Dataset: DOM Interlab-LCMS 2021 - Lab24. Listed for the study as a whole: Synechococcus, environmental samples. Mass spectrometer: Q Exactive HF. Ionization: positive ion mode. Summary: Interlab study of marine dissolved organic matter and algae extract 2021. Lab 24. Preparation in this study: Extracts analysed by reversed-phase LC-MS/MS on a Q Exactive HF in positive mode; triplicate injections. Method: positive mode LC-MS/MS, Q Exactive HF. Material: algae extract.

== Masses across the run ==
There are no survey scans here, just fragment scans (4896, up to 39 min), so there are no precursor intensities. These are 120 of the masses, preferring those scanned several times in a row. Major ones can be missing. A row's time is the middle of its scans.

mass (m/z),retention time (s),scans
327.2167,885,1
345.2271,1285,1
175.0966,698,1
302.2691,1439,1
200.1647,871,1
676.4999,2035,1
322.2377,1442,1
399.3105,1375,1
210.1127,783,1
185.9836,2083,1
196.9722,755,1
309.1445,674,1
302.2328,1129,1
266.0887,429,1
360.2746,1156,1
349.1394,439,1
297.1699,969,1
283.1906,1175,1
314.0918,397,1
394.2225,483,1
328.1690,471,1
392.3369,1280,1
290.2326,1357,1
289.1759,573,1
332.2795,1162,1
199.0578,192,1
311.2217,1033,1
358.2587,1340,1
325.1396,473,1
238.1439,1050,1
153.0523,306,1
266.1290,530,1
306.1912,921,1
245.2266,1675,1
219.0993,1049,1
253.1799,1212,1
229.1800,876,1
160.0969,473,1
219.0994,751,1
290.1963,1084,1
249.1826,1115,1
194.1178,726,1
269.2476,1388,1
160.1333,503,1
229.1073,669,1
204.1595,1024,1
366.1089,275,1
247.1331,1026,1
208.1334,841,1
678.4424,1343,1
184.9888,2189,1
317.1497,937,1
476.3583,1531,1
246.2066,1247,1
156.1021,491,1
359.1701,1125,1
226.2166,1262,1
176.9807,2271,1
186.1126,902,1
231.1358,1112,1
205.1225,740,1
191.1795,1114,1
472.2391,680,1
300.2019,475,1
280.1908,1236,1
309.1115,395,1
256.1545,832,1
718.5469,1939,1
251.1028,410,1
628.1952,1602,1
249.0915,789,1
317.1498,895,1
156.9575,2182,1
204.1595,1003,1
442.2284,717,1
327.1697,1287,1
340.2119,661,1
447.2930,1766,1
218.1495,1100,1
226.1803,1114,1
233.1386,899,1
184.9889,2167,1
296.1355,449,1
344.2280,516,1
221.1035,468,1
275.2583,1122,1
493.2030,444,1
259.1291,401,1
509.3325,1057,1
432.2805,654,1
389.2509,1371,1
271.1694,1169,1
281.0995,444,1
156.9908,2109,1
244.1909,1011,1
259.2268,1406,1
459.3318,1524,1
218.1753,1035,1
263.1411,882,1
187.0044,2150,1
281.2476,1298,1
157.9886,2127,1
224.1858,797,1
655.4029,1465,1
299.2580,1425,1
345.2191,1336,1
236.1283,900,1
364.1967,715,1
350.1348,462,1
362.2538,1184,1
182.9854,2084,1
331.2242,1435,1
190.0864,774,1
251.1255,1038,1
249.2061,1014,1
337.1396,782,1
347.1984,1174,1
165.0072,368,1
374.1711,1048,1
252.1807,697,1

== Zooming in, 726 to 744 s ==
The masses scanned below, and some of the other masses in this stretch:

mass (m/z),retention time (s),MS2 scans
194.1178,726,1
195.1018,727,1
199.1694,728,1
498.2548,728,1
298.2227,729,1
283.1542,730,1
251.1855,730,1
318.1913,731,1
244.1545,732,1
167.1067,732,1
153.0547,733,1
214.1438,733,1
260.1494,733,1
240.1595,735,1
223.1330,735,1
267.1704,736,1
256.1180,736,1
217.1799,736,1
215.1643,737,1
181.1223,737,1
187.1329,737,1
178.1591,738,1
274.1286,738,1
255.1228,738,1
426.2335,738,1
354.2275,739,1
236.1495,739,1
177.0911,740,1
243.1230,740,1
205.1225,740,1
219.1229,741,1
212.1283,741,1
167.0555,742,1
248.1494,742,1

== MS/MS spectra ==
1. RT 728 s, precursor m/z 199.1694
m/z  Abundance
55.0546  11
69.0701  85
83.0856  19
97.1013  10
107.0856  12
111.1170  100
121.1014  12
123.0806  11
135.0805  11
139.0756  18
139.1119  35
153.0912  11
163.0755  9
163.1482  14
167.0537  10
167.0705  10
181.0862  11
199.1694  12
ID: Losses from the precursor: 2 H2O to 163.1482. Assigned product ions: 139.1119 C9H15O+, 111.1170 C8H15+, 69.0701 C5H9+. Ion C12H23O2+, likely [M+H]+ of C12H22O2; structure open.
Candidates, with the chance of each:
5-Dodecanolide, CCCCCCCC1CCCC(=O)O1 as [M+H]+, p=0.10
12-Hydroxy lauric acid, O=C(O)CCCCCCCCCCCO as [M+H-H2O]+, p=0.04
not listed, p=0.86

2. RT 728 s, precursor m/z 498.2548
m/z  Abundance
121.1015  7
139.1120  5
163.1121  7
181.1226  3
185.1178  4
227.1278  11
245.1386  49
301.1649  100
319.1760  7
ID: Fragments: 301.1649 C15H25O6+, 245.1386 C12H21O5+, 227.1278 C12H19O4+. Ion C21H40NO12+, likely [M+NH4]+ of C21H36O12; structure open.

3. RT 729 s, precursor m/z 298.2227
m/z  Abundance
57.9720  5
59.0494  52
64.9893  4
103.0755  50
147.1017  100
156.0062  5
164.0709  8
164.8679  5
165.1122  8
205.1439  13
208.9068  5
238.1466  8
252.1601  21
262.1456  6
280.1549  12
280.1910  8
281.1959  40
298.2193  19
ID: Assigned ions: 281.1959 C13H29O6+, 147.1017 C7H15O3+, 103.0755 C5H11O2+, 59.0494 C3H7O+. Ion C13H32NO6+, likely [M+NH4]+ of C13H28O6; structure open. Class: Organooxygen compounds.

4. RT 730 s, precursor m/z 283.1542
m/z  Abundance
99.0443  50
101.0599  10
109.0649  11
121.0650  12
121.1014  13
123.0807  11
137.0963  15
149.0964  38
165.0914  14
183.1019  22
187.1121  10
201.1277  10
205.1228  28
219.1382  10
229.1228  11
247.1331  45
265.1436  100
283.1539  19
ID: Losses from the precursor: H2O to 265.1436, 2 H2O to 247.1331, 3 H2O to 229.1228, C6H10O4 to 137.0963. Ion formula C15H23O5+; adduct and structure open. A better scan would help confirm this.

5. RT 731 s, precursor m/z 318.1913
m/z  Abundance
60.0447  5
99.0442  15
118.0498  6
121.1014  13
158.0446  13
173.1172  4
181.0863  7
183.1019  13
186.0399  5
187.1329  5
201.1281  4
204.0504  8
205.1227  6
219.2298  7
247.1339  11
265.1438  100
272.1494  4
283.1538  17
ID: Losses from the precursor: H2O + NH3 to 283.1538. Assigned ions: 283.1538 C15H23O5+, 265.1438 C15H21O4+, 183.1019 C10H15O3+, 99.0442 C5H7O2+. Ion C15H28NO6+, likely [M+NH4]+ of C15H24O6; structure open.

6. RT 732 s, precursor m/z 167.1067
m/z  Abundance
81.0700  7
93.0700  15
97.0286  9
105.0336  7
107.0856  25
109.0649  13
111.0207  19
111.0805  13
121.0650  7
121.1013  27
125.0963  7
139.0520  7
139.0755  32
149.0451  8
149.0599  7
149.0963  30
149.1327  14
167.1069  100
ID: Losses from the precursor: H2O to 149.0963, C2H4 to 139.0755, C2H6O to 121.0650, C2H4O2 to 107.0856. Assigned ions: 149.0963 C10H13O+, 139.0755 C8H11O2+, 107.0856 C8H11+. Ion C10H15O2+, likely [M+H]+ of C10H14O2; structure open.

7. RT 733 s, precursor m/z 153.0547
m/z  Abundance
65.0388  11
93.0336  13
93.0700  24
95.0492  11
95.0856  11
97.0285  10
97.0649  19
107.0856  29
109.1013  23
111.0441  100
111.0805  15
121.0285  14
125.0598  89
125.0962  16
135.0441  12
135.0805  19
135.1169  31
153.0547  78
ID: Losses from the precursor: CO to 125.0598, CH4O to 121.0285, C2H2O to 111.0441, C2H4O2 to 93.0336. Assigned ions: 125.0598 C7H9O2+, 121.0285 C7H5O2+, 111.0441 C6H7O2+, 97.0649 C6H9O+. Ion C8H9O3+, likely [M+H]+ of C8H8O3; structure open.

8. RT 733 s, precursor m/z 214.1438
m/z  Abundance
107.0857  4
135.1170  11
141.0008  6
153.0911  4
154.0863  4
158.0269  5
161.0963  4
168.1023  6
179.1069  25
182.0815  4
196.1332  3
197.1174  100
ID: Losses from the precursor: NH3 to 197.1174, H2O + NH3 to 179.1069. Fragments: 197.1174 C11H17O3+, 179.1069 C11H15O2+. [M+NH4]+ of C11H16O3, probably Loliolide, CC1(C)CC(O)CC2(C)OC(=O)C=C12.
Candidates for C11H16O3 [M+NH4]+, with the chance of each:
Loliolide, CC1(C)CC(O)CC2(C)OC(=O)C=C12, p=0.74
8-hydroxy-5,5-dimethyl-4-oxatricyclo[5.2.1.02,6]decan-3-one, CC1(C)OC(=O)C2C3CC(O)C(C3)C21, p=0.07
not listed, p=0.19

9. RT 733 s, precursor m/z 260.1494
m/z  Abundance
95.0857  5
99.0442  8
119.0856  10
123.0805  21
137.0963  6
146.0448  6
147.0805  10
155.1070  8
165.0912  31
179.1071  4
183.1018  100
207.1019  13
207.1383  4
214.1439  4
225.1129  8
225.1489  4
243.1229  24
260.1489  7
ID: Peaks explained: 243.1229 C12H19O5+, 183.1018 C10H15O3+, 165.0912 C10H13O2+. Ion formula C12H22NO5+; adduct and structure open.

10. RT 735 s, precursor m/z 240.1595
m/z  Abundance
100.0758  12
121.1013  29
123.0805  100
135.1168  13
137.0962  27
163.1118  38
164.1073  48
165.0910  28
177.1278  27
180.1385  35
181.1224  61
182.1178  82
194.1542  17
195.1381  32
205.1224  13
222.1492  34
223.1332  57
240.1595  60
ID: Ion formula C13H22NO3+; adduct and structure open.

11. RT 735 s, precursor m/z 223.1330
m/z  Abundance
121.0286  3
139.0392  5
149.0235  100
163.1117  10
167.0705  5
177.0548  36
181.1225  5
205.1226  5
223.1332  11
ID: Fragments: 205.1226 C13H17O2+, 167.0705 C9H11O3+, 163.1117 C11H15O+, 139.0392 C7H7O3+. Ion C13H19O3+, likely [M+H]+ of C13H18O3; structure open. Much of the strong signal is not assigned to this ion.

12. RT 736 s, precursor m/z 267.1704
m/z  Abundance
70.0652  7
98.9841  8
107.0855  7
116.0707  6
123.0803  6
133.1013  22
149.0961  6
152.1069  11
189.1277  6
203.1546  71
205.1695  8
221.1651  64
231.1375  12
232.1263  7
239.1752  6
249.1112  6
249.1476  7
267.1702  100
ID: Peaks explained: 221.1651 C13H21N2O+, 203.1546 C13H19N2+. Ion formula C14H23N2O3+; adduct and structure open.

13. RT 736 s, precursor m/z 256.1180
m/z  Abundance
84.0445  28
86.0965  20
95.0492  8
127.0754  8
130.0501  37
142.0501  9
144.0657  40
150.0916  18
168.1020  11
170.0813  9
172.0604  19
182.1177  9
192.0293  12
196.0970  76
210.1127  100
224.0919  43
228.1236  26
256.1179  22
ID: Fragments: 210.1127 C11H16NO3+, 196.0970 C10H14NO3+. Ion formula C12H18NO5+; adduct and structure open. Class: Carboxylic acids and derivatives.

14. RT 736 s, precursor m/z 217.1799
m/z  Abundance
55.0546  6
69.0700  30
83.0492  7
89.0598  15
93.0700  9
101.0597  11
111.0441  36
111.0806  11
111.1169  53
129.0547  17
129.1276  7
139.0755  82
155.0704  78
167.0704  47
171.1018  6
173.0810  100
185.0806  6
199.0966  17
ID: Fragment formulas: 111.1169 C8H15+, 111.0806 C7H11O+, 101.0597 C5H9O2+, 93.0700 C7H9+, 83.0492 C5H7O+, 69.0700 C5H9+. Ion C12H25O3+, likely [M+H]+ of C12H24O3; structure open. Much of the strong signal is not assigned to this ion.

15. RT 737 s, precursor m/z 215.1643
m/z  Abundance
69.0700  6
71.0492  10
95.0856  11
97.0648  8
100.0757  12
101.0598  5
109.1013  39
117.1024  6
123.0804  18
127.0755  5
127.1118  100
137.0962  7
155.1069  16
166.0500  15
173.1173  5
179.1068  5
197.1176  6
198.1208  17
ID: Peaks explained: 127.1118 C8H15O+, 109.1013 C8H13+. Ion C12H23O3+, likely [M+H]+ of C12H22O3; structure open.

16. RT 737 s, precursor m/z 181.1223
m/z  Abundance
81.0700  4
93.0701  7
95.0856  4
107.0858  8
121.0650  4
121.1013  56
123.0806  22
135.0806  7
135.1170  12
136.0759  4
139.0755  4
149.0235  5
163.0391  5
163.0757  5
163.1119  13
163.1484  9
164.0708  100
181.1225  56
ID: Losses from the precursor: H2O to 163.1119, CH2O2 to 135.1170. Peaks explained: 163.1119 C11H15O+, 135.1170 C10H15+, 123.0806 C8H11O+, 107.0858 C8H11+. Ion C11H17O2+, likely [M+H]+ of C11H16O2; structure open.
Candidates for C11H16O2 [M+H]+, with the chance of each:
Dihydroactinidiolide, CC1(C)CCCC2(C)OC(=O)C=C12, p=0.25
1-methoxy-6-methylbicyclo[3.2.2]non-6-en-2-one, COC12C=C(C)C(CCC1=O)CC2, p=0.09
(6,6-dimethyl-2-bicyclo[3.1.1]hept-2-enyl) acetate, CC(=O)OC1=CCC2CC1C2(C)C, p=0.06
not listed, p=0.60

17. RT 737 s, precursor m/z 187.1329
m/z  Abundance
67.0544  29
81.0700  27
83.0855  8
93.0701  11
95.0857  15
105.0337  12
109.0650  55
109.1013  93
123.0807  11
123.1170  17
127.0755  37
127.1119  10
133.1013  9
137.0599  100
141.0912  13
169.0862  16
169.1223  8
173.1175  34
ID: Losses from the precursor: C2H6O to 141.0912, C2H4O2 to 127.1119, CH2O2 + H2O to 123.1170. Peaks explained: 173.1175 C9H17O3+, 127.0755 C7H11O2+, 109.1013 C8H13+, 109.0650 C7H9O+. Ion C10H19O3+, likely [M+H]+ of C10H18O3; structure open.

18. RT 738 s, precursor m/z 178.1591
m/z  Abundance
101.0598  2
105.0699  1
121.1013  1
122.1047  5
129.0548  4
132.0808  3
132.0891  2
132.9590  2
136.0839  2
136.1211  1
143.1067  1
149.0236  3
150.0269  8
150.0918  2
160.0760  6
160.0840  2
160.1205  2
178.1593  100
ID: Tentative composition C12H20N+. This spectrum alone may not be enough to confirm it.

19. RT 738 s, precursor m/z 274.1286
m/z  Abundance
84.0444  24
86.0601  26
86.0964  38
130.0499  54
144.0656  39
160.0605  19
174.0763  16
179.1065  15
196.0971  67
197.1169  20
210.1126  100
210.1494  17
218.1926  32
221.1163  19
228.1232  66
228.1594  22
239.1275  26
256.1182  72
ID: Peaks explained: 256.1182 C12H18NO5+, 210.1126 C11H16NO3+. Ion C12H20NO6+, likely [M+H]+ of C12H19NO6; structure open. Class: Carboxylic acids and derivatives.

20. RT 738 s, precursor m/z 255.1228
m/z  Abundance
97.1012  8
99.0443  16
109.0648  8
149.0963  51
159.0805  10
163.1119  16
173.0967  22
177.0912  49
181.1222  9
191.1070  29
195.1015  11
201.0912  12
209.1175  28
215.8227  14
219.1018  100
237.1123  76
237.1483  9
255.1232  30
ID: Assigned product ions: 237.1123 C13H17O4+, 219.1018 C13H15O3+, 149.0963 C10H13O+. Ion C13H19O5+, likely [M+H]+ of C13H18O5; structure open.

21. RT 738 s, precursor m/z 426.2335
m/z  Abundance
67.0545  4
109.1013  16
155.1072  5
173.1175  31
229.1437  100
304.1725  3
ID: Fragment formulas: 229.1437 C12H21O4+, 173.1175 C9H17O3+. Ion C18H36NO10+, likely [M+NH4]+ of C18H32O10; structure open.

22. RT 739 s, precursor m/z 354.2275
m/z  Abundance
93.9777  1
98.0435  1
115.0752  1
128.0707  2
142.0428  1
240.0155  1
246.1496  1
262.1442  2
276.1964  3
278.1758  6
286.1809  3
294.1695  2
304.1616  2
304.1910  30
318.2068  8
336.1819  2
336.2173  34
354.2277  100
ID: Peaks explained: 336.2173 C19H30NO4+, 318.2068 C19H28NO3+, 304.1910 C18H26NO3+. Ion C19H32NO5+, likely [M+H]+ of C19H31NO5; structure open.

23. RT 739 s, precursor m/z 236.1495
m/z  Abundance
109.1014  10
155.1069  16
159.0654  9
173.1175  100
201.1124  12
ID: Assigned product ions: 201.1124 C10H17O4+, 173.1175 C9H17O3+, 155.1069 C9H15O2+. Ion formula C10H22NO5+; adduct and structure open.

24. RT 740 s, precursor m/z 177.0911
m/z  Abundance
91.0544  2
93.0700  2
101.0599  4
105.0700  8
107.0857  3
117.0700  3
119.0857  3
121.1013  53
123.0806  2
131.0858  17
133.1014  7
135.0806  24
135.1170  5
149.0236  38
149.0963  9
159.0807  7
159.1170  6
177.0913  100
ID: Fragment formulas: 149.0963 C10H13O+, 135.0806 C9H11O+, 131.0858 C10H11+, 105.0700 C8H9+. Ion formula C11H13O2+; adduct and structure open.

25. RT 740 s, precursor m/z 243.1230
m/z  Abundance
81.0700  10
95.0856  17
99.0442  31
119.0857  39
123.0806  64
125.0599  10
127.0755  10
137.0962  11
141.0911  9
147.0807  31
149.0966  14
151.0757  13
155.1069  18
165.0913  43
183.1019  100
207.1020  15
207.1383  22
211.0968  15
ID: Peaks explained: 183.1019 C10H15O3+, 165.0913 C10H13O2+, 123.0806 C8H11O+. Ion C12H19O5+, likely [M+H]+ of C12H18O5; structure open.

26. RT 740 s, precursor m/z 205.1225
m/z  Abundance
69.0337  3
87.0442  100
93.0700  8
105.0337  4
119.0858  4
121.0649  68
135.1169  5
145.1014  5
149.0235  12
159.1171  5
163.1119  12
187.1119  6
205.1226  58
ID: Assigned product ions: 121.0649 C8H9O+, 87.0442 C4H7O2+. Ion formula C13H17O2+; adduct and structure open.

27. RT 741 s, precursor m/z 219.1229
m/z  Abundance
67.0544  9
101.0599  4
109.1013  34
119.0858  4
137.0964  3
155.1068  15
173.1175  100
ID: Fragment formulas: 173.1175 C9H17O3+, 155.1068 C9H15O2+, 109.1013 C8H13+, 67.0544 C5H7+. Ion C10H19O5+, likely [M+H]+ of C10H18O5; structure open.
Candidates for C10H18O5 [M+H]+, with the chance of each:
2-Hydroxydecanedioic acid, O=C(O)CCCCCCCC(O)C(=O)O, p=0.44
not listed, p=0.56

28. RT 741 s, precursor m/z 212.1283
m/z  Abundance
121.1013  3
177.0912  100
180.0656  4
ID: Ion C11H18NO3+, likely [M+NH4]+ of C11H14O3; structure open.

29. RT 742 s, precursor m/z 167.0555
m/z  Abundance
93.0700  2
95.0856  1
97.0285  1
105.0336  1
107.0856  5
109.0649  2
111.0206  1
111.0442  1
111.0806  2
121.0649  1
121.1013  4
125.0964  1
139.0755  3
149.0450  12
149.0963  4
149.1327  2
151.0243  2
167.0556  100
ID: Reads as siloxane background ion. A better scan would help confirm this.

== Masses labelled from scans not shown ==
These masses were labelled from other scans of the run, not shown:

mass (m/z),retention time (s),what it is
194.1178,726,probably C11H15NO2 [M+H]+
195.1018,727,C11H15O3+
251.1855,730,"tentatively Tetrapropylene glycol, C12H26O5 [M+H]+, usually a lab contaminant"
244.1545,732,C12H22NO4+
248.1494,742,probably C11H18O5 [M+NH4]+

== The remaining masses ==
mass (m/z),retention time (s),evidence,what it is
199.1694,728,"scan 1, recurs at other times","probably C12H22O2 [M+H]+ (perhaps background, or a peak's tail)"
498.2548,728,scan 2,probably C21H36O12 [M+NH4]+
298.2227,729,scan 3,probably C13H28O6 [M+NH4]+
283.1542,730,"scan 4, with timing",probably [M+H-H2O]+ of the molecule that gives 318.1913 (C15H24O6)
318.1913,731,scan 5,probably C15H24O6 [M+NH4]+
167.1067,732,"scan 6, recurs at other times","probably C10H14O2 [M+H]+ (perhaps background, or a peak's tail)"
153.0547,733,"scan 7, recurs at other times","probably C8H8O3 [M+H]+ (perhaps background, or a peak's tail)"
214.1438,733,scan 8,"likely Loliolide, C11H16O3 [M+NH4]+"
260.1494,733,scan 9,C12H22NO5+
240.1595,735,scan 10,C13H22NO3+
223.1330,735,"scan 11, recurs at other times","probably C13H18O3 [M+H]+ (the spectrum may be mixed) (perhaps background, or a peak's tail)"
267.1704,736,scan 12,C14H23N2O3+
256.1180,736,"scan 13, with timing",probably [M+H-H2O]+ of the molecule that gives 274.1286 (C12H19NO6)
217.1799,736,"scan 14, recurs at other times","probably C12H24O3 [M+H]+ (the spectrum may be mixed) (perhaps background, or a peak's tail)"
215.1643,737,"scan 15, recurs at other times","probably C12H22O3 [M+H]+ (perhaps background, or a peak's tail)"
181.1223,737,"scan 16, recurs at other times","probably C11H16O2 [M+H]+ (perhaps background, or a peak's tail)"
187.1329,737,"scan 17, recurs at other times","probably C10H18O3 [M+H]+ (perhaps background, or a peak's tail)"
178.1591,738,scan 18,tentatively C12H20N+
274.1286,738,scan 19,probably C12H19NO6 [M+H]+
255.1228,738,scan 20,probably C13H18O5 [M+H]+
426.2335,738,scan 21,probably C18H32O10 [M+NH4]+
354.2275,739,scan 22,probably C19H31NO5 [M+H]+
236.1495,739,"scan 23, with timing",probably [M+NH4]+ of the molecule that gives 219.1229 (C10H18O5)
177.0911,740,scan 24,C11H13O2+
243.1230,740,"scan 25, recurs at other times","probably C12H18O5 [M+H]+ (perhaps background, or a peak's tail)"
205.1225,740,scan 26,C13H17O2+
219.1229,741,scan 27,probably C10H18O5 [M+H]+
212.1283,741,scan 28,probably C11H14O3 [M+NH4]+
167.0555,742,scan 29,probably a siloxane background ion

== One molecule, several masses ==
- At 731 s, 2 masses probably come from one molecule, C15H24O6: 318.1913 [M+NH4]+ and 283.1542 [M+H-H2O]+.
- At 738 s, 2 masses probably come from one molecule, C12H19NO6: 274.1286 [M+H]+ and 256.1180 [M+H-H2O]+.
- At 741 s, 2 masses probably come from one molecule, C10H18O5: 219.1229 [M+H]+ and 236.1495 [M+NH4]+.